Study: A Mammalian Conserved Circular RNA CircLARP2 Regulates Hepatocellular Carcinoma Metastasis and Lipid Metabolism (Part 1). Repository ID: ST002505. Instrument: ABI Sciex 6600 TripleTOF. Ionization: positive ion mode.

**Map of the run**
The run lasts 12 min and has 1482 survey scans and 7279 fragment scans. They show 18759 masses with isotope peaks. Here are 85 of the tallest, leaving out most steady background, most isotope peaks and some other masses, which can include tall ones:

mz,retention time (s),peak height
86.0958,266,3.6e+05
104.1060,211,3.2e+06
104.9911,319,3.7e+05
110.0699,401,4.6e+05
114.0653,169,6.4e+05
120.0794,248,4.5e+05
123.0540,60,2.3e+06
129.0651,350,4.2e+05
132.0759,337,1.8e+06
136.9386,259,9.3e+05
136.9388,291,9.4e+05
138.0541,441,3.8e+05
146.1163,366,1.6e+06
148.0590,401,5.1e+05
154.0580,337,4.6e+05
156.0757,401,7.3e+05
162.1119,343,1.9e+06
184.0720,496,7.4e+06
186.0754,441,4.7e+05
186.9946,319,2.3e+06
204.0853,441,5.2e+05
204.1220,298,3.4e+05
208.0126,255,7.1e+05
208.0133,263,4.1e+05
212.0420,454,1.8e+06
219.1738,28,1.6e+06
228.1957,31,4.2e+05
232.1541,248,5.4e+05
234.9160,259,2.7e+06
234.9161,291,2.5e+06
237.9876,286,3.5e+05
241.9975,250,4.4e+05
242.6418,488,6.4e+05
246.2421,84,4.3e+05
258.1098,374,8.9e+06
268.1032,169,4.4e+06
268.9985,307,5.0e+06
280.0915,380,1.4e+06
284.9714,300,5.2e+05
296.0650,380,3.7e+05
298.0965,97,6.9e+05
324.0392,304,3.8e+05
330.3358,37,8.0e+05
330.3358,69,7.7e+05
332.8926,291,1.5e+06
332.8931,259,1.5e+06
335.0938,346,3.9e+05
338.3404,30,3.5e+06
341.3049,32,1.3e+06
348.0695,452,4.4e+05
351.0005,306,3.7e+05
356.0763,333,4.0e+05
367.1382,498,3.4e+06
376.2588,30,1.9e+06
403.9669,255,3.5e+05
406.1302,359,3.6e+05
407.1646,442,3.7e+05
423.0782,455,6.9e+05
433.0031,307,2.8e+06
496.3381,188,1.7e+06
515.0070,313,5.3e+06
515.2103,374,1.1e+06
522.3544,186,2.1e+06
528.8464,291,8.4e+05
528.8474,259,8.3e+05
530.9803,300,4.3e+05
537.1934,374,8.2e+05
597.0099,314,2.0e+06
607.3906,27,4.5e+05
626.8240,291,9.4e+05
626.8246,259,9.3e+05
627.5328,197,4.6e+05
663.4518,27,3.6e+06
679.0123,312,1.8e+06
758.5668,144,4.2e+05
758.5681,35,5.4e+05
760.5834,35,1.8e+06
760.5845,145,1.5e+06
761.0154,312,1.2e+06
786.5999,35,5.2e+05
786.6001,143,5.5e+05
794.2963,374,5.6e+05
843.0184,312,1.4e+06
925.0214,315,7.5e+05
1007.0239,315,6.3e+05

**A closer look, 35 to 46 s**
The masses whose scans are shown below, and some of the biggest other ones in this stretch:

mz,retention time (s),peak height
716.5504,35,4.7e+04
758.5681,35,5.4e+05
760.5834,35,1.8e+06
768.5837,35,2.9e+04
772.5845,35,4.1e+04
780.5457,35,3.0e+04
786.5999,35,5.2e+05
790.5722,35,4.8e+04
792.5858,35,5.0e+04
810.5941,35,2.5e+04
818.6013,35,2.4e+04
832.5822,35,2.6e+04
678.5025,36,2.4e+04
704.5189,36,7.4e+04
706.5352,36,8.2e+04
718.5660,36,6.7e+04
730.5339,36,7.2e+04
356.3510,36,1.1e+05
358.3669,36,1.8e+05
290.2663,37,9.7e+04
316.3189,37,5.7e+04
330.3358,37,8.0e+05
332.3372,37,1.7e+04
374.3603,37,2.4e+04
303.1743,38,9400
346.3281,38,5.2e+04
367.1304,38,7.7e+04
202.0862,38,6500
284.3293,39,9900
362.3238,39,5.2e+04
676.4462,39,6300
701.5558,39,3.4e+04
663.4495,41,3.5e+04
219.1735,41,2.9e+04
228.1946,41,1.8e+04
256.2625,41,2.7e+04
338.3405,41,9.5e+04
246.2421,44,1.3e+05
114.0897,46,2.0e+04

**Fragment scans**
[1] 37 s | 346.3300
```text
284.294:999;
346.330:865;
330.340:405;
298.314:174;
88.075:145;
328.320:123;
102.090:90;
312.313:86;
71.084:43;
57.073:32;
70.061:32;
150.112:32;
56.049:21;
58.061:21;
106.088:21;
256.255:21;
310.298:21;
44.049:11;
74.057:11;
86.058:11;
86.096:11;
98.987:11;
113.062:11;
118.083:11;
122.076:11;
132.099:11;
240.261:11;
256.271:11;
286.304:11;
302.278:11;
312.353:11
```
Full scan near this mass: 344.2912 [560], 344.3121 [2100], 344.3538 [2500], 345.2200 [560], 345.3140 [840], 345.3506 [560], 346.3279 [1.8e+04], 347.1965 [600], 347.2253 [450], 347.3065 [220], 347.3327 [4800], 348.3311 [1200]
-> The ion is C20H44NO3+. A better scan would help confirm this.
Ranked candidates for C20H43NO3 [M+H]+:
  2-[2-(2-hydroxyethoxy)ethyl-tetradecylamino]ethanol, CCCCCCCCCCCCCCN(CCO)CCOCCO, p=0.48
  not listed, p=0.52
Assigned peaks:
  71.084 C5H11+
  88.075 C4H10NO+
  284.294 C18H38NO+ loss of C2H6O2
  328.320 C20H42NO2+ loss of H2O
  346.330 C20H44NO3+ precursor

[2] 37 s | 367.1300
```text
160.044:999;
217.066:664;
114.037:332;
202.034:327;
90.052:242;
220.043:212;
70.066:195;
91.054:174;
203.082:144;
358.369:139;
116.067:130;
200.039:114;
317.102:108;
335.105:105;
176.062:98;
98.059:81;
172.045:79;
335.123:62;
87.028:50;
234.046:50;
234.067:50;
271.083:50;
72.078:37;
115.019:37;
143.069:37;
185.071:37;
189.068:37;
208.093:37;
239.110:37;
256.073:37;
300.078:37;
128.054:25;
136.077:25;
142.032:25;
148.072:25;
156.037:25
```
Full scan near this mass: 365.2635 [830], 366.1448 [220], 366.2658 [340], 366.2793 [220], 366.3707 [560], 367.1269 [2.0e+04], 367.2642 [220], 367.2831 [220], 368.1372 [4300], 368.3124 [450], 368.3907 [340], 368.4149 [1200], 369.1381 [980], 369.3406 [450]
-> Tentatively COC(=O)C(NC(=O)Cc1ccccc1)C1NC(C(=O)O)C(C)(C)S1 or a related isomer (C17H22N2O5S, [M+H]+).
Ranked candidates for C17H22N2O5S [M+H]+:
  COC(=O)C(NC(=O)Cc1ccccc1)C1NC(C(=O)O)C(C)(C)S1, p=0.34
  not listed, p=0.66
Assigned peaks:
  70.066 C4H8N+
  91.054 C7H7+
  98.059 C5H8NO+
  114.037 C5H8NS+
  160.044 C6H10NO2S+
  203.082 C11H11N2O2+
  220.043 C11H10NO2S+
  335.105 C16H19N2O4S+ loss of CH4O

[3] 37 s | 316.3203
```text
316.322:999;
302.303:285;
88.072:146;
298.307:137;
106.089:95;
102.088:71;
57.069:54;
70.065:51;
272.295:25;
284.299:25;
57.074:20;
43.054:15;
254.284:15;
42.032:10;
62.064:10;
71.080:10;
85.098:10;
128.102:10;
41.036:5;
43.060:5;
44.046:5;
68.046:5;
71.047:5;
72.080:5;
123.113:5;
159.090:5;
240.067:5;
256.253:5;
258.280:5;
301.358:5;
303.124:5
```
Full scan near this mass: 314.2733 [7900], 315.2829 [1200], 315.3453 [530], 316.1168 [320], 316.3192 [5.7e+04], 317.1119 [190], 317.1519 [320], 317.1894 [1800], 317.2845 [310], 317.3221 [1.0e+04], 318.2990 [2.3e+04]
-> Tentatively 2-[2-hydroxyethyl(pentadecyl)amino]ethanol, CCCCCCCCCCCCCCCN(CCO)CCO or a related isomer (C19H41NO2, [M+H]+).

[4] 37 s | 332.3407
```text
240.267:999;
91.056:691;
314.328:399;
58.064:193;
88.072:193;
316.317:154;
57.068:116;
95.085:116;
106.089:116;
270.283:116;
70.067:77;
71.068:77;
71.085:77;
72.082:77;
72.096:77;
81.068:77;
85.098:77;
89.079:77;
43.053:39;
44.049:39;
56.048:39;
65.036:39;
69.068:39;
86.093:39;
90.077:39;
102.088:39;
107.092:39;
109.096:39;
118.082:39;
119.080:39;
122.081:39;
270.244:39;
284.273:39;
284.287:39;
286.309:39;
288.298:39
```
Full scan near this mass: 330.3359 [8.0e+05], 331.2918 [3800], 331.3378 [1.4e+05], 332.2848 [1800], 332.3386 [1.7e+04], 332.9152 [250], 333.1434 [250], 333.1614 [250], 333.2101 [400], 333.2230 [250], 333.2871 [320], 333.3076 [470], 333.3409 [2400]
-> Losses from the precursor: H2O to 314.328. Small ions: 72.082 C4H10N+, 71.085 C5H11+, 58.064 C3H8N+.

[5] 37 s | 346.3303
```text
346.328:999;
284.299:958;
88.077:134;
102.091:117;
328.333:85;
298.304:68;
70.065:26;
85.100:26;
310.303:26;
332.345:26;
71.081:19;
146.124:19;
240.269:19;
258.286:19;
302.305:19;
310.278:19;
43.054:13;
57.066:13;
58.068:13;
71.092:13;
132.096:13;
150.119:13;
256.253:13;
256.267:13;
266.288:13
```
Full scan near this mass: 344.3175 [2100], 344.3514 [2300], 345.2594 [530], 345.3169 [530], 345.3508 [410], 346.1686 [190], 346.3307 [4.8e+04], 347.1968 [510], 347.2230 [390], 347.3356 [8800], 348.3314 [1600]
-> The ion is C20H44NO3+. A better scan would help confirm this.

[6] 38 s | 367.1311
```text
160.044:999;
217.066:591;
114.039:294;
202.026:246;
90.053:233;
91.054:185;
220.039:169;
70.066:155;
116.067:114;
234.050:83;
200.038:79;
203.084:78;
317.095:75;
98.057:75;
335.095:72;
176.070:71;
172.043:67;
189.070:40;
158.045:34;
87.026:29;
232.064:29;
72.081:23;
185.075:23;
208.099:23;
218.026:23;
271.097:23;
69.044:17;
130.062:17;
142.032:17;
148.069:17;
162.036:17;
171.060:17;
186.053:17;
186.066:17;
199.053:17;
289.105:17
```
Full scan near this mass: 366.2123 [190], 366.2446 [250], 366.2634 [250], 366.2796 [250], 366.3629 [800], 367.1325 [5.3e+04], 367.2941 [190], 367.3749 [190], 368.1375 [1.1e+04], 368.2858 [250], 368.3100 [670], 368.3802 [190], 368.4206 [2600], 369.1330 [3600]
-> Tentatively COC(=O)C(NC(=O)Cc1ccccc1)C1NC(C(=O)O)C(C)(C)S1 or a related isomer (C17H22N2O5S, [M+H]+).
Ranked candidates for C17H22N2O5S [M+H]+:
  COC(=O)C(NC(=O)Cc1ccccc1)C1NC(C(=O)O)C(C)(C)S1, p=0.35
  not listed, p=0.65
Assigned peaks:
  70.066 C4H8N+
  90.053 C3H8NO2+
  91.054 C7H7+
  160.044 C6H10NO2S+
  172.043 C7H10NO2S+
  176.070 C10H10NO2+
  200.038 C8H10NO3S+
  317.095 C16H17N2O3S+

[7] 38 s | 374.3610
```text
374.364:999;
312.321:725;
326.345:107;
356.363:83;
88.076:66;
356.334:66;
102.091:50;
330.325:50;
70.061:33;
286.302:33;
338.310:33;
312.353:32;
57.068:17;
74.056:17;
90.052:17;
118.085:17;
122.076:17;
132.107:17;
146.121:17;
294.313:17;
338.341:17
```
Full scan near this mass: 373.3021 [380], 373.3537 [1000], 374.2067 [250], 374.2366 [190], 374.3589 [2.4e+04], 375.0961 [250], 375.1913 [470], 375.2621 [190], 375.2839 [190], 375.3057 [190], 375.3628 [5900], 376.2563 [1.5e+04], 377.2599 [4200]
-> The ion is C22H48NO3+. Another ion of the same compound would help confirm this.

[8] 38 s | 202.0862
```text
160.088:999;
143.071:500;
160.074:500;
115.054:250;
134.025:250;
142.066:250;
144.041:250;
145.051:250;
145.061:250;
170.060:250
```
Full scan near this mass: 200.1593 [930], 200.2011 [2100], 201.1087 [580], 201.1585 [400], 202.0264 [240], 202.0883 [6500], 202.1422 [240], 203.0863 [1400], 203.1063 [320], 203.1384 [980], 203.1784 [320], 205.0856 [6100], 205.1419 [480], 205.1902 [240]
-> The ion is C12H12NO2+. A better scan would help confirm this.
Assigned peaks:
  115.054 C9H7+ loss of C3H5NO2
  134.025 C7H4NO2+ loss of C5H8
  142.066 C10H8N+ loss of C2H4O2
  170.060 C11H8NO+ loss of CH4O

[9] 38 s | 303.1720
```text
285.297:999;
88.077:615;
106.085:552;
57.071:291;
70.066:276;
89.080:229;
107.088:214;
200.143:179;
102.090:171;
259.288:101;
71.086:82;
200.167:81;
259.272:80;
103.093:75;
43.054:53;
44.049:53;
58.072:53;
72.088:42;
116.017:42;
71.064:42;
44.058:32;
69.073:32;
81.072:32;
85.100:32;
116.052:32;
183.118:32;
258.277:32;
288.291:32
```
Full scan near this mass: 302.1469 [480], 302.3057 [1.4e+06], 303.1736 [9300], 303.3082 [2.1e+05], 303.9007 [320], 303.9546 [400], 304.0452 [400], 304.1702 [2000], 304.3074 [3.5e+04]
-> Small ions: 106.085 C4H12NO2+, 71.086 C5H11+, 70.066 C4H8N+, 57.071 C4H9+, 44.049 C2H6N+, 43.054 C3H7+. The spectrum may be mixed.

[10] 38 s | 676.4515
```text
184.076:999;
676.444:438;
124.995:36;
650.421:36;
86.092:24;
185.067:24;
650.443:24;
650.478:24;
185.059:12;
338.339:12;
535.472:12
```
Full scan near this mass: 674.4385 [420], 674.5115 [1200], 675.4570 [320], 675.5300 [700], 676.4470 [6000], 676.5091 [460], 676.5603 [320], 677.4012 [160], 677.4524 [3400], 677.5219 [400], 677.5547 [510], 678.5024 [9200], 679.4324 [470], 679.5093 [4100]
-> Tentative composition C35H67NO9P+.
Assigned peaks:
  184.076 C12H10NO+

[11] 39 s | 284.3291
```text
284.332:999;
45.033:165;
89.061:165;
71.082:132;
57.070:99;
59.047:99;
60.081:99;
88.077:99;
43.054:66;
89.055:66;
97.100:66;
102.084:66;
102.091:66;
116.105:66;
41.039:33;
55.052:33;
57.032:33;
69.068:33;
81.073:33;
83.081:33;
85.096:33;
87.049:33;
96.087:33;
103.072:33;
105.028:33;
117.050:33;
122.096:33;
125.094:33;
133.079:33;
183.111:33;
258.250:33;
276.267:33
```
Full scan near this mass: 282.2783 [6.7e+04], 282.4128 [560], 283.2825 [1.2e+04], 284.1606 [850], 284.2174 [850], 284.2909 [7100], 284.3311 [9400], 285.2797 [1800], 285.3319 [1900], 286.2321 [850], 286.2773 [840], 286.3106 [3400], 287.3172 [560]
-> The ion is C19H42N+. A better scan would help confirm this.

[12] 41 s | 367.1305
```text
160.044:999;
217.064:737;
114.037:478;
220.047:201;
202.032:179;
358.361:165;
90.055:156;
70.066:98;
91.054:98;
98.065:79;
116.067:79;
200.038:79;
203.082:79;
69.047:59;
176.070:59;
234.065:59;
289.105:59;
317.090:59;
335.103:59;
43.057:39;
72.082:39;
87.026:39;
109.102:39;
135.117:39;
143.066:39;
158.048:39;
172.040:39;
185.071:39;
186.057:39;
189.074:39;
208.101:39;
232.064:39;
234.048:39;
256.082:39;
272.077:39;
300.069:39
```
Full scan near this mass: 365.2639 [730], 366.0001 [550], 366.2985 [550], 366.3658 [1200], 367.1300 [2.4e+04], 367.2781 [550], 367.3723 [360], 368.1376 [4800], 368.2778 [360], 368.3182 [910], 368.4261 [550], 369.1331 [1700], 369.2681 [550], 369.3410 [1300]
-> [M+H]+ of C17H22N2O5S; best candidate, uncertain: COC(=O)C(NC(=O)Cc1ccccc1)C1NC(C(=O)O)C(C)(C)S1.
Ranked candidates for C17H22N2O5S [M+H]+:
  COC(=O)C(NC(=O)Cc1ccccc1)C1NC(C(=O)O)C(C)(C)S1, p=0.63
  not listed, p=0.37
Assigned peaks:
  70.066 C4H8N+
  90.055 C3H8NO2+
  91.054 C7H7+
  114.037 C5H8NS+
  160.044 C6H10NO2S+
  176.070 C10H10NO2+
  200.038 C8H10NO3S+
  202.032 C11H8NOS+
  203.082 C11H11N2O2+
  289.105 C16H17O5+ loss of CH6N2S
  335.103 C16H19N2O4S+ loss of CH4O

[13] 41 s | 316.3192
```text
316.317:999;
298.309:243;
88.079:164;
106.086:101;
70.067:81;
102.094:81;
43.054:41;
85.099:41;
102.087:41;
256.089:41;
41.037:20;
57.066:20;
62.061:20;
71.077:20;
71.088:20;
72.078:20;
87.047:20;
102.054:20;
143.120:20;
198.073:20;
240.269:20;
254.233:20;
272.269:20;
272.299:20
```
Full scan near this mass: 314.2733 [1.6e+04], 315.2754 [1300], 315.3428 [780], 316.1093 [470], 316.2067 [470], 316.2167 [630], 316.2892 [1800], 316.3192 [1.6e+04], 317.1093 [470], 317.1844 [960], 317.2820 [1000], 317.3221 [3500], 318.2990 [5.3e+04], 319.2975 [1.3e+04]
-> Losses from the precursor: H2O to 298.309. Small ions: 106.086 C4H12NO2+, 102.054 C4H8NO2+, 62.061 C2H8NO+, 43.054 C3H7+, 41.037 C3H5+.

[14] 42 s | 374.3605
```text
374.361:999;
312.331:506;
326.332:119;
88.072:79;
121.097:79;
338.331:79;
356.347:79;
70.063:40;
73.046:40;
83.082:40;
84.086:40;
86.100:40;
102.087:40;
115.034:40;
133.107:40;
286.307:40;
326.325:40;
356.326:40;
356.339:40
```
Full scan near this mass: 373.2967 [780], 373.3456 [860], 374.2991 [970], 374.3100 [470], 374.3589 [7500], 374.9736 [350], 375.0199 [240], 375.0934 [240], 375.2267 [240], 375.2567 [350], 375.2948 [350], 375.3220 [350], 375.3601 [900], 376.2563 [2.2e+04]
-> The ion is C22H48NO3+. Another ion of the same compound would help confirm this.

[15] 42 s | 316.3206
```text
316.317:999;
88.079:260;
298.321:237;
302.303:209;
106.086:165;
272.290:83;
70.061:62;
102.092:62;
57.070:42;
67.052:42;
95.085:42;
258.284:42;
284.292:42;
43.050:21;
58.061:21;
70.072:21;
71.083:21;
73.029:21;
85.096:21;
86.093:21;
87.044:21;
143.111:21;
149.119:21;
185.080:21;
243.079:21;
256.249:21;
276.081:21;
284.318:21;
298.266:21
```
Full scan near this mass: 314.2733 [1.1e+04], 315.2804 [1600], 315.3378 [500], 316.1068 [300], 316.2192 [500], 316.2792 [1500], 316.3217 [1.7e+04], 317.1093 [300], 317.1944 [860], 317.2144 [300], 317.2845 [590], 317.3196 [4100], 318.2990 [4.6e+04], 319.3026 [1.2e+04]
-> Small ions: 106.086 C4H12NO2+, 102.092 C5H12NO+, 87.044 C4H7O2+, 73.029 C3H5O2+, 57.070 C4H9+.

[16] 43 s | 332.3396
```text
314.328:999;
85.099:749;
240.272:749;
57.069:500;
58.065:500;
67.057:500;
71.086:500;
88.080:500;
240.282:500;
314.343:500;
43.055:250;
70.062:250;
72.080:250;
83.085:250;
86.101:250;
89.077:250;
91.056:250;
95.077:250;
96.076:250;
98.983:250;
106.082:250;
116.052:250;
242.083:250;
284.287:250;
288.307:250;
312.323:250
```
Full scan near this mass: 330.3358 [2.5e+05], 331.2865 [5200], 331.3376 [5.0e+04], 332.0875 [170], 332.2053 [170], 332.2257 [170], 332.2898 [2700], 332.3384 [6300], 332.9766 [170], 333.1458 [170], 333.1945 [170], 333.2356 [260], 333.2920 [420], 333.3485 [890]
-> Losses from the precursor: H2O to 314.328. Small ions: 83.085 C6H11+, 72.080 C4H10N+, 71.086 C5H11+, 58.065 C3H8N+, 57.069 C4H9+, 43.055 C3H7+.

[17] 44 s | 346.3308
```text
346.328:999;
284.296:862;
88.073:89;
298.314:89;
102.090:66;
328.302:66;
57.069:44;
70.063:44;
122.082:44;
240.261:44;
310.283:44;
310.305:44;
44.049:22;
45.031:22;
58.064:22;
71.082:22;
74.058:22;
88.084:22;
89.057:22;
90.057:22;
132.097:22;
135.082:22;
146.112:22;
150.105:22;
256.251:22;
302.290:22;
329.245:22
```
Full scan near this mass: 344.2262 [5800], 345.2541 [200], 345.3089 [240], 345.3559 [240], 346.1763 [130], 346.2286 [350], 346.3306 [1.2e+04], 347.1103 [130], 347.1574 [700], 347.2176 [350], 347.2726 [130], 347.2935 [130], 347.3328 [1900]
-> Tentative composition C20H44NO3+. A better scan would help confirm this.
Assigned peaks:
  57.069 C4H9+
  122.082 C4H12NO3+
  284.296 C18H38NO+ loss of C2H6O2
  346.328 C20H44NO3+ precursor

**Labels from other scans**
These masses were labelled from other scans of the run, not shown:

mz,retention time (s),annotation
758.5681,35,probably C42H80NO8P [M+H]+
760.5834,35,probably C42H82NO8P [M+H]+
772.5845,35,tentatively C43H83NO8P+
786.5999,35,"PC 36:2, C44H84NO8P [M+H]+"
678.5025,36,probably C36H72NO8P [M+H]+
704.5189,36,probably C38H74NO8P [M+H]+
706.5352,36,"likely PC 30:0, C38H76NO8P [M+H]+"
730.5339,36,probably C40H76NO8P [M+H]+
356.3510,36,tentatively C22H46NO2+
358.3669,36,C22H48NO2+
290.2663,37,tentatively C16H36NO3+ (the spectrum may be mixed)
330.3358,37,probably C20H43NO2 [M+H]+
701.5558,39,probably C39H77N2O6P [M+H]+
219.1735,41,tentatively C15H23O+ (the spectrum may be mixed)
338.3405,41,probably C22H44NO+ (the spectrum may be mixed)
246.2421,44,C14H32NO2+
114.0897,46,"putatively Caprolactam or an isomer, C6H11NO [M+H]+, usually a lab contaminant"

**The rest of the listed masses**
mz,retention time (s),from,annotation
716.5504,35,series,"likely an ethoxylated polymer, in a series with steps of C2H4O"
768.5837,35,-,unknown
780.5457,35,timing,probably [M+Na]+ of the molecule that gives 758.5681 (C42H80NO8P)
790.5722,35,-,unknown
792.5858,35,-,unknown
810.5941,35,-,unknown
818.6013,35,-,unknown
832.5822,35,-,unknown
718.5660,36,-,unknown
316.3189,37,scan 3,"tentatively 2-[2-hydroxyethyl(pentadecyl)amino]ethanol or an isomer, C19H41NO2 [M+H]+, usually a lab contaminant"
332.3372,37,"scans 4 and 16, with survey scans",probably an isotope peak of 330.3358
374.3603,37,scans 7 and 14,probably C22H48NO3+
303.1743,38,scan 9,unknown
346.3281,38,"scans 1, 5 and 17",probably C20H44NO3+
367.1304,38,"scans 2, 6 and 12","tentatively COC(=O)C(NC(=O)Cc1ccccc1)C1NC(C(=O)O)C(C)(C)S1 or an isomer, C17H22N2O5S [M+H]+"
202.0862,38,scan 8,probably C12H12NO2+
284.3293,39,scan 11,probably C19H42N+
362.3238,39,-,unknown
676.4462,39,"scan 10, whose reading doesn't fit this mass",unknown
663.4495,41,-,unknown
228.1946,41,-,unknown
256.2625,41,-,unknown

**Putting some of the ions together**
- At 35 s, 2 masses probably come from one molecule, C42H80NO8P: 758.5681 [M+H]+ and 780.5457 [M+Na]+.